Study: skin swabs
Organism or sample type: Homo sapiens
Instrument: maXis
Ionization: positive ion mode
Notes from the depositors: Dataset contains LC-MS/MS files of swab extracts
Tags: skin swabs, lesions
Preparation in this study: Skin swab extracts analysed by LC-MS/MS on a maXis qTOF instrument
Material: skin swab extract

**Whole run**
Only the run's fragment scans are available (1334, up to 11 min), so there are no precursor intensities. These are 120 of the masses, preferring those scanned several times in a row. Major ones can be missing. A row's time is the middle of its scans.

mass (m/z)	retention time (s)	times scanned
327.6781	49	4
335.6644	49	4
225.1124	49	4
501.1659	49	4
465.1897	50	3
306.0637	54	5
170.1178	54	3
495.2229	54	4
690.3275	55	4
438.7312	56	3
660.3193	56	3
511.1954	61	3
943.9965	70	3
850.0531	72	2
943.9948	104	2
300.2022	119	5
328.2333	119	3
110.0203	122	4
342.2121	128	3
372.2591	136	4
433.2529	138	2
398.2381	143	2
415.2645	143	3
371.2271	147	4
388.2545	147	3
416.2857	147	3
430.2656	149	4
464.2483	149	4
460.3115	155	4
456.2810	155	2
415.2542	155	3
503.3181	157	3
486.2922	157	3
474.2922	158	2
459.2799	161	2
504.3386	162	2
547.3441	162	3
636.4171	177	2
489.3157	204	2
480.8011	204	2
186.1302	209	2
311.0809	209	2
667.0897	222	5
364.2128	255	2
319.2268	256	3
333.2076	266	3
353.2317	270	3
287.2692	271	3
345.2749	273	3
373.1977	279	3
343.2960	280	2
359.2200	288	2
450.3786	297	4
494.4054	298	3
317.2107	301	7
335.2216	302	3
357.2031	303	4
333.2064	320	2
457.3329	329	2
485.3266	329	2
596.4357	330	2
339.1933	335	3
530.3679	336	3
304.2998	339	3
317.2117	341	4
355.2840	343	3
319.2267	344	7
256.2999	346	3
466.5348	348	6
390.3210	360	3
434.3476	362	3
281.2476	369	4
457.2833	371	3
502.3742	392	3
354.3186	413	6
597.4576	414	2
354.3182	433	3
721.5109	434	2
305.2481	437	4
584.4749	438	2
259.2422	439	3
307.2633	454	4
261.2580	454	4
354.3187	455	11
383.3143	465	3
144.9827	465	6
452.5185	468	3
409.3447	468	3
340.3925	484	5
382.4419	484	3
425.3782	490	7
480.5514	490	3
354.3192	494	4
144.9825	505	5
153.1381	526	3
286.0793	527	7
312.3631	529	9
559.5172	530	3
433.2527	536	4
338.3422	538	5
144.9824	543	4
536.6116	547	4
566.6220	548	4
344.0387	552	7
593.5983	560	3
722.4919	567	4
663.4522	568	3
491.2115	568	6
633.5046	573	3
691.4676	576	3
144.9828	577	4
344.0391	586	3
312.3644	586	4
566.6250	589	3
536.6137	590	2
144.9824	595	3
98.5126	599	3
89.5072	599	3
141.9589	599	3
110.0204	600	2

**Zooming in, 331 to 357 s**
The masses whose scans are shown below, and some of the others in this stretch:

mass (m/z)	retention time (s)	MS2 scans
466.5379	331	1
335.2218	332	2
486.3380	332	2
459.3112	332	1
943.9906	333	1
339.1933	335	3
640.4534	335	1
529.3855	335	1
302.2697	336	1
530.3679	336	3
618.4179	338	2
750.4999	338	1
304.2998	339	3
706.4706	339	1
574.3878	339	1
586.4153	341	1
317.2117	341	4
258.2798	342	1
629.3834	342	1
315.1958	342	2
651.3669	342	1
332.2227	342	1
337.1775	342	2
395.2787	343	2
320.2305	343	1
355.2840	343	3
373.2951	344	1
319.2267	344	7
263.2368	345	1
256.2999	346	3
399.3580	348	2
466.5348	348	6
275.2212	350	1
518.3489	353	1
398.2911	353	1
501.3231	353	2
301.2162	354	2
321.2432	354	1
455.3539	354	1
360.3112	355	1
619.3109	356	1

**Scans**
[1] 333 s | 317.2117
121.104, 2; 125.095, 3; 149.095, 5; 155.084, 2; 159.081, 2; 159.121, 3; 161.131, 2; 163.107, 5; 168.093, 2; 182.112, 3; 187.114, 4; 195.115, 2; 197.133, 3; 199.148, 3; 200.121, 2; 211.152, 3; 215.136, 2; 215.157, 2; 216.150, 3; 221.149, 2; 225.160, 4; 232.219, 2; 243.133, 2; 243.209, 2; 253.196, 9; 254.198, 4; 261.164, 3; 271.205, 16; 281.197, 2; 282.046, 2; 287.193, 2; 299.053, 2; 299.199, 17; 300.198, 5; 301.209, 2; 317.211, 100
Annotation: Composition C20H29O3+; not identified further. (p = 1.00).
Peak assignments:
125.095: C8H13O+ (C12H16O2 lost)
149.095: C10H13O+ (C10H16O2 lost)
155.084: C12H11+ (C8H18O3 lost)
159.081: C11H11O+ (C9H18O2 lost)
161.131: C12H17+ (C8H12O3 lost)
187.114: C13H15O+ (C7H14O2 lost)
197.133: C15H17+ (C5H12O3 lost)
199.148: C15H19+ (C5H10O3 lost)
243.209: C18H27+ (C2H2O3 lost)
253.196: C19H25+ (CH2O2 + H2O lost)
271.205: C19H27O+ (CH2O2 lost)
299.199: C20H27O2+ (H2O lost)
317.211: C20H29O3+ (precursor)

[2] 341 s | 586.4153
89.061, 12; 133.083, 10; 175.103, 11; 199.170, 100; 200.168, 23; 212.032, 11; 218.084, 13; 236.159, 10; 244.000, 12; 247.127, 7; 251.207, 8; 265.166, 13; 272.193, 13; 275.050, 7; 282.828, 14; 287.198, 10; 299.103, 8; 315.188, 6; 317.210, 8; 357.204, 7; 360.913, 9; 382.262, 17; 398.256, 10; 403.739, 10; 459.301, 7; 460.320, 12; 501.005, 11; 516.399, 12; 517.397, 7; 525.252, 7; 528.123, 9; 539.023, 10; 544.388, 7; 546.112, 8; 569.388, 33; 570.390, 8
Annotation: Mass differences fit NH3 to 569.388. Fragments with one fitting formula: 89.061 C4H9O2+.

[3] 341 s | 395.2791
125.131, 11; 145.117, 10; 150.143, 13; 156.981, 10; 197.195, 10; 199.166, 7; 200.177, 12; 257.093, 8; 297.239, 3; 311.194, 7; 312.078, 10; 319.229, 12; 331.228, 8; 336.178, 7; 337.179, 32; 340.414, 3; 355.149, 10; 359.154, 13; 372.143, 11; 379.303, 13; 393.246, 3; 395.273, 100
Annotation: Best ion formula, uncertain: C21H40NaO5+. Another ion of the same compound would help confirm this.

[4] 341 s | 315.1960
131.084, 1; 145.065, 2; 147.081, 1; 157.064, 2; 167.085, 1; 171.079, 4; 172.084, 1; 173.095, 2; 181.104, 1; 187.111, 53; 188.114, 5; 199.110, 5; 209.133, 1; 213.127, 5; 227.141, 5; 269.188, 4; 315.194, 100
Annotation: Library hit: 1,4a-dimethyl-9-oxo-7-propan-2-yl-3,4,10,10a-tetrahydro-2H-phenanthrene-1-carboxylic acid; C20H26O3; [M+H]+; CC(C)c1ccc2c(c1)C(=O)CC1C(C)(C(=O)O)CCCC21C. (Lipids and lipid-like molecules / Prenol lipids).
Peak assignments:
131.084: C10H11+ (C10H16O3 lost)
145.065: C10H9O+ (C10H18O2 lost)
147.081: C10H11O+ (C10H16O2 lost)
157.064: C11H9O+ (C9H18O2 lost)
171.079: C12H11O+ (C8H16O2 lost)
173.095: C12H13O+ (C8H14O2 lost)
187.111: C13H15O+ (C7H12O2 lost)
199.110: C14H15O+ (C6H12O2 lost)
209.133: C16H17+ (C4H10O3 lost)
213.127: C15H17O+ (C5H10O2 lost)
227.141: C16H19O+ (C4H8O2 lost)
269.188: C19H25O+ (CH2O2 lost)
315.194: C20H27O3+ (precursor)

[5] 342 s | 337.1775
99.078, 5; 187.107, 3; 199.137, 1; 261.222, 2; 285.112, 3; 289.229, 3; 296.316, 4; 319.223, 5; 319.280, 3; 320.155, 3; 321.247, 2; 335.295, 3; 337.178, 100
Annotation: Comes out with scan 4, and the two masses fit one molecule, C20H26O3, as [M+H]+ there and [M+Na]+ here. So this ion is probably C20H26NaO3+.

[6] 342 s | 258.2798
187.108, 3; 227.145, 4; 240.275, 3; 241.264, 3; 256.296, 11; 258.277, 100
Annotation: Best ion formula, uncertain: C16H36NO+. This scan alone may not settle the call.

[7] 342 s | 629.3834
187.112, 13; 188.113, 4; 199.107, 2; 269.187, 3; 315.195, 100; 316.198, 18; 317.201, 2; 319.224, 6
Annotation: Appears at about the same time as scan 4, and the two masses fit one molecule, C20H26O3, as [M+H]+ there and [2M+H]+ here. So this ion is probably C40H53O6+.
Peak assignments:
187.112: C13H15O+
315.195: C20H27O3+
319.224: C20H31O3+

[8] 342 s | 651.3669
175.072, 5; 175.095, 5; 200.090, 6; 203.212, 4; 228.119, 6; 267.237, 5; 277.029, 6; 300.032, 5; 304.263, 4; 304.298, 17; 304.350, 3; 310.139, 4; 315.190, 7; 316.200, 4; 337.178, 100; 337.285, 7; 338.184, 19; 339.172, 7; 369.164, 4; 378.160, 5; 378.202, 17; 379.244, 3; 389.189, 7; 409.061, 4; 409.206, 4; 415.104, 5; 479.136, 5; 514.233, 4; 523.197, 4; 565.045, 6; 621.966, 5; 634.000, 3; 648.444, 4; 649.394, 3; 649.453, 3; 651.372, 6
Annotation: Comes out with scan 4, and the two masses fit one molecule, C20H26O3, as [M+H]+ there and [2M+Na]+ here. So this ion is probably C40H52NaO6+.
Peak assignments:
175.072: C9H12NaO2+
175.095: C8H15O4+
315.190: C18H28NaO3+
651.372: C40H52NaO6+ (precursor)

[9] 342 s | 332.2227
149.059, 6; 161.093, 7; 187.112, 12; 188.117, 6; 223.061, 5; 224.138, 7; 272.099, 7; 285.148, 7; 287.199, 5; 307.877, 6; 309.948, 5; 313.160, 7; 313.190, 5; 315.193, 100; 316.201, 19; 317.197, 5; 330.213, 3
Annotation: Elutes with scan 4, and the two masses fit one molecule, C20H26O3, as [M+H]+ there and [M+NH4]+ here. So this ion is probably C20H30NO3+.
Peak assignments:
149.059: C9H9O2+ (C11H21NO lost)
187.112: C13H15O+ (C7H15NO2 lost)
287.199: C19H27O2+ (CH3NO lost)
315.193: C20H27O3+ (NH3 lost)

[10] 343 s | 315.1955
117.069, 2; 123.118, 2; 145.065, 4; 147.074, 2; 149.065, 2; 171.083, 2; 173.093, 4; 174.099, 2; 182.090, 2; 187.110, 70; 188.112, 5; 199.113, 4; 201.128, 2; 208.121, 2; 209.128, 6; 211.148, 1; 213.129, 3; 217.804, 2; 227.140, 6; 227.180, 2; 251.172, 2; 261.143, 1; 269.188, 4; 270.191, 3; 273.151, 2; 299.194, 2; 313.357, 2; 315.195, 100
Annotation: C20H27O3+; most likely C20H26O3 as [M+H]+. No structure assigned. This scan alone may not settle the call. (p = 0.89).
Peak assignments:
145.065: C10H9O+ (C10H18O2 lost)
187.110: C13H15O+ (C7H12O2 lost)
199.113: C14H15O+ (C6H12O2 lost)
269.188: C19H25O+ (CH2O2 lost)
315.195: C20H27O3+ (precursor)
Possible structures for C20H26O3 [M+H]+ (probability):
CC(C)c1ccc2c(c1)C(=O)CC1C(C)(C(=O)O)CCCC21C, p=0.38
CC(C)c1ccc2c(c1)C(=O)C(O)C1C(C)(C=O)CCCC21C, p=0.04
not listed, p=0.58

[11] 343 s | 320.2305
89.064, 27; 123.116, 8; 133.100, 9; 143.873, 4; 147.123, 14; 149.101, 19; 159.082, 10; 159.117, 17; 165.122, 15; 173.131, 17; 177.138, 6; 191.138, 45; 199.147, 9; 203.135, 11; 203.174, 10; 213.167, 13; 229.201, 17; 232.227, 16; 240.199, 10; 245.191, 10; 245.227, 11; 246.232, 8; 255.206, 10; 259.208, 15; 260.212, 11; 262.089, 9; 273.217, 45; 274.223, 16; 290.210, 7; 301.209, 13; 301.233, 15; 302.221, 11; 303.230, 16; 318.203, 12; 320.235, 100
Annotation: Best ion formula, uncertain: C20H31O3+. The selected precursor is its M+1 isotope peak.

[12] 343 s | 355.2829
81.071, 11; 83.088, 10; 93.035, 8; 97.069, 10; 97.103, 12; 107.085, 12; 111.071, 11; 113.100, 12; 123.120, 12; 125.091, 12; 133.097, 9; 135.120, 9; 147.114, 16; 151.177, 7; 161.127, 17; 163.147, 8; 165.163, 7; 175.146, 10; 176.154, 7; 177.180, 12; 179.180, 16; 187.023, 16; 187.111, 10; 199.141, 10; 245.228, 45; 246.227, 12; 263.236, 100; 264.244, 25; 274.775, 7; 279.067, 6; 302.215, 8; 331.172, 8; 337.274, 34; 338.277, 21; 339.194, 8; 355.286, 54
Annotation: A weak lead: MG 18:2, C21H38O4, [M+H]+. (p = 0.65).
Peak assignments:
81.071: C6H9+
107.085: C8H11+
163.147: C12H19+ (C9H20O4 lost)
165.163: C12H21+ (C9H18O4 lost)
179.180: C13H23+ (C8H16O4 lost)
187.111: C13H15O+
245.228: C18H29+
263.236: C18H31O+ (C3H8O3 lost)
337.274: C21H37O3+ (H2O lost)
355.286: C21H39O4+ (precursor)

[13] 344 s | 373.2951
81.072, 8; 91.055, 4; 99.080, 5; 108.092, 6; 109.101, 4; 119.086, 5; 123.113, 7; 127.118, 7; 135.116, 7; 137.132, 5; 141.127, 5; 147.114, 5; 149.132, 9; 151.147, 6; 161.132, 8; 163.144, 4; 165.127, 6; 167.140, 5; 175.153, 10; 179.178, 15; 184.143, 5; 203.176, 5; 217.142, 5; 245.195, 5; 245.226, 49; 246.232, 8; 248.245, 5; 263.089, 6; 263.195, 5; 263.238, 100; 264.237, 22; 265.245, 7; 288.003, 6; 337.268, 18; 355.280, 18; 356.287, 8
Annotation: Composition C21H41O5+; not identified further. (p = 0.96).
Peak assignments:
91.055: C7H7+
99.080: C6H11O+
109.101: C8H13+
119.086: C9H11+
135.116: C10H15+
137.132: C10H17+
141.127: C9H17O+
149.132: C11H17+
151.147: C11H19+
161.132: C12H17+
165.127: C11H17O+
179.178: C13H23+ (C8H18O5 lost)
217.142: C11H21O4+ (C10H20O lost)
245.226: C18H29+
263.238: C18H31O+
355.280: C21H39O4+ (H2O lost)

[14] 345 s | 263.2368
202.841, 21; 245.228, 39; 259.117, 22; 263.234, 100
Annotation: Best ion formula, uncertain: C18H31O+. May be an in-source fragment.

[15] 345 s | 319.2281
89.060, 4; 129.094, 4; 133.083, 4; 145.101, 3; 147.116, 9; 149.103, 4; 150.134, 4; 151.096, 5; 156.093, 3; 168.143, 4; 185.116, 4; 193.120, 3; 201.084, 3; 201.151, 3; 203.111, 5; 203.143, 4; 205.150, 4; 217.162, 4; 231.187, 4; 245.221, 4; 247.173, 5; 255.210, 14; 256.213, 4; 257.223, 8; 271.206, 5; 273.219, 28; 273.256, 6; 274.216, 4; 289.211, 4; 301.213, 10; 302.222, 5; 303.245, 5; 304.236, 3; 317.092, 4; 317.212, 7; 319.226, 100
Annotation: Composition C20H31O3+; not identified further. (p = 0.98).
Peak assignments:
145.101: C11H13+ (C9H18O3 lost)
147.116: C11H15+ (C9H16O3 lost)
185.116: C10H17O3+ (C10H14 lost)
193.120: C12H17O2+ (C8H14O lost)
203.143: C14H19O+ (C6H12O2 lost)
255.210: C19H27+ (CH2O2 + H2O lost)
257.223: C19H29+ (CH2O3 lost)
271.206: C19H27O+ (CH4O2 lost)
273.219: C19H29O+ (CH2O2 lost)
301.213: C20H29O2+ (H2O lost)
319.226: C20H31O3+ (precursor)
Possible structures for C20H30O3 [M+H]+ (probability):
Isosteviol, CC12CCC3C(CCC4C(C)(C(=O)O)CCCC34C)(CC1=O)C2, p=0.24
not listed, p=0.76

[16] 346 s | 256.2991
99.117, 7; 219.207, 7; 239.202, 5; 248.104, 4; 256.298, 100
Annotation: Best ion formula, uncertain: C17H38N+.

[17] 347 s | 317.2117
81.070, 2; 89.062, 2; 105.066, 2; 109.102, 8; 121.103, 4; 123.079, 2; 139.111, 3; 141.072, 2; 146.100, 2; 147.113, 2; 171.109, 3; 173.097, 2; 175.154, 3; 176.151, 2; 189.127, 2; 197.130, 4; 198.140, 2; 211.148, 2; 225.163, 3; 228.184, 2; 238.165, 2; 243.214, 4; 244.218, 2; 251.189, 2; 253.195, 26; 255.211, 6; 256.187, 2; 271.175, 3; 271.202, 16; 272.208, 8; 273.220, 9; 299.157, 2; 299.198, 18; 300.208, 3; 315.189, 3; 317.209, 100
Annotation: Composition C20H29O3+; not identified further. (p = 0.99).
Peak assignments:
81.070: C6H9+
109.102: C8H13+
121.103: C9H13+ (C11H16O3 lost)
123.079: C8H11O+ (C12H18O2 lost)
139.111: C9H15O+ (C11H14O2 lost)
173.097: C12H13O+ (C8H16O2 lost)
189.127: C13H17O+ (C7H12O2 lost)
211.148: C16H19+ (C4H10O3 lost)
225.163: C17H21+ (C3H8O3 lost)
253.195: C19H25+ (CH2O2 + H2O lost)
255.211: C19H27+ (CH2O3 lost)
271.202: C19H27O+ (CH2O2 lost)
273.220: C19H29O+ (CO2 lost)
299.198: C20H27O2+ (H2O lost)
317.209: C20H29O3+ (precursor)

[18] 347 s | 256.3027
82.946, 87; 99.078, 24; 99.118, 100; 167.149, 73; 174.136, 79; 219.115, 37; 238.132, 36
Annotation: Best ion formula, uncertain: C17H38N+. This scan alone may not settle the call.

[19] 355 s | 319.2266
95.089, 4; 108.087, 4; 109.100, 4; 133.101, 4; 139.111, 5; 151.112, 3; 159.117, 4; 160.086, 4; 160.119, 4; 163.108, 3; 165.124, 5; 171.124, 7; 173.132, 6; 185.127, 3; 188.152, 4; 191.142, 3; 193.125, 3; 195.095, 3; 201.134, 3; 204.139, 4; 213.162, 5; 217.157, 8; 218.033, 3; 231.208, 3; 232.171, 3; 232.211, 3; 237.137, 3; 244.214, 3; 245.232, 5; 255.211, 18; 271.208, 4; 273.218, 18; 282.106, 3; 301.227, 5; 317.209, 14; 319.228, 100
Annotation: Composition C20H31O3+; not identified further.

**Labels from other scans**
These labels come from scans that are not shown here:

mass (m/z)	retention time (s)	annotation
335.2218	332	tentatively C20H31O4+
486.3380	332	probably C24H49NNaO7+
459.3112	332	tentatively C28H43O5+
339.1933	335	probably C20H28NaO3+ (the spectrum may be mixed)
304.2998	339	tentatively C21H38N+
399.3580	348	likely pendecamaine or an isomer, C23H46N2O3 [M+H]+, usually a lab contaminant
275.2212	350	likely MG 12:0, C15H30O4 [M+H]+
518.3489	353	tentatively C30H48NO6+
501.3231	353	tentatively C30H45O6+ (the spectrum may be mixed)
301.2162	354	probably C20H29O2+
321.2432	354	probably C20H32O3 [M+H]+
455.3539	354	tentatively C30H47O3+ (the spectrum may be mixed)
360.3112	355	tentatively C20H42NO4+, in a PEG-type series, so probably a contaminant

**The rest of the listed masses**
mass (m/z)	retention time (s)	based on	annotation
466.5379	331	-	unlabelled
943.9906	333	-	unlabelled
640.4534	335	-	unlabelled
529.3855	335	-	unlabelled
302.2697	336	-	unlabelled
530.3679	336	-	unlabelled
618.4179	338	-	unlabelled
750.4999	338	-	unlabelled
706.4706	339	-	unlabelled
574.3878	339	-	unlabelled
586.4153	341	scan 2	unlabelled
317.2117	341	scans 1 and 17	C20H29O3+
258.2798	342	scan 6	tentatively C16H36NO+
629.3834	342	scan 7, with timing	probably [2M+H]+ of the molecule that gives 315.1958 (C20H26O3)
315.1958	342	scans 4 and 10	putatively 1,4a-dimethyl-9-oxo-7-propan-2-yl-3,4,10,10a-tetrahydro-2H-phenanthrene-1-carboxylic acid, C20H26O3 [M+H]+
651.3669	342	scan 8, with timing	probably [2M+Na]+ of the molecule that gives 315.1958 (C20H26O3)
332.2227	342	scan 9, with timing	probably [M+NH4]+ of the molecule that gives 315.1958 (C20H26O3)
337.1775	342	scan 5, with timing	probably [M+Na]+ of the molecule that gives 315.1958 (C20H26O3)
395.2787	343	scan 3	tentatively C21H40NaO5+
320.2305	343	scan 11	perhaps an isotope peak of C20H31O3+
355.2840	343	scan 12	tentatively MG 18:2, C21H38O4 [M+H]+
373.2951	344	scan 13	C21H41O5+
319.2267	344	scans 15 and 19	C20H31O3+
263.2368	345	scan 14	tentatively C18H31O+
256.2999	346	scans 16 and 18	tentatively C17H38N+
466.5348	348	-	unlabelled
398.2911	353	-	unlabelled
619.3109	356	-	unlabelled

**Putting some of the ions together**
- At 342 s, 5 masses probably come from one molecule, putatively 1,4a-dimethyl-9-oxo-7-propan-2-yl-3,4,10,10a-tetrahydro-2H-phenanthrene-1-carboxylic acid (C20H26O3): 315.1958 [M+H]+, 337.1775 [M+Na]+, 332.2227 [M+NH4]+, 629.3834 [2M+H]+ and 651.3669 [2M+Na]+.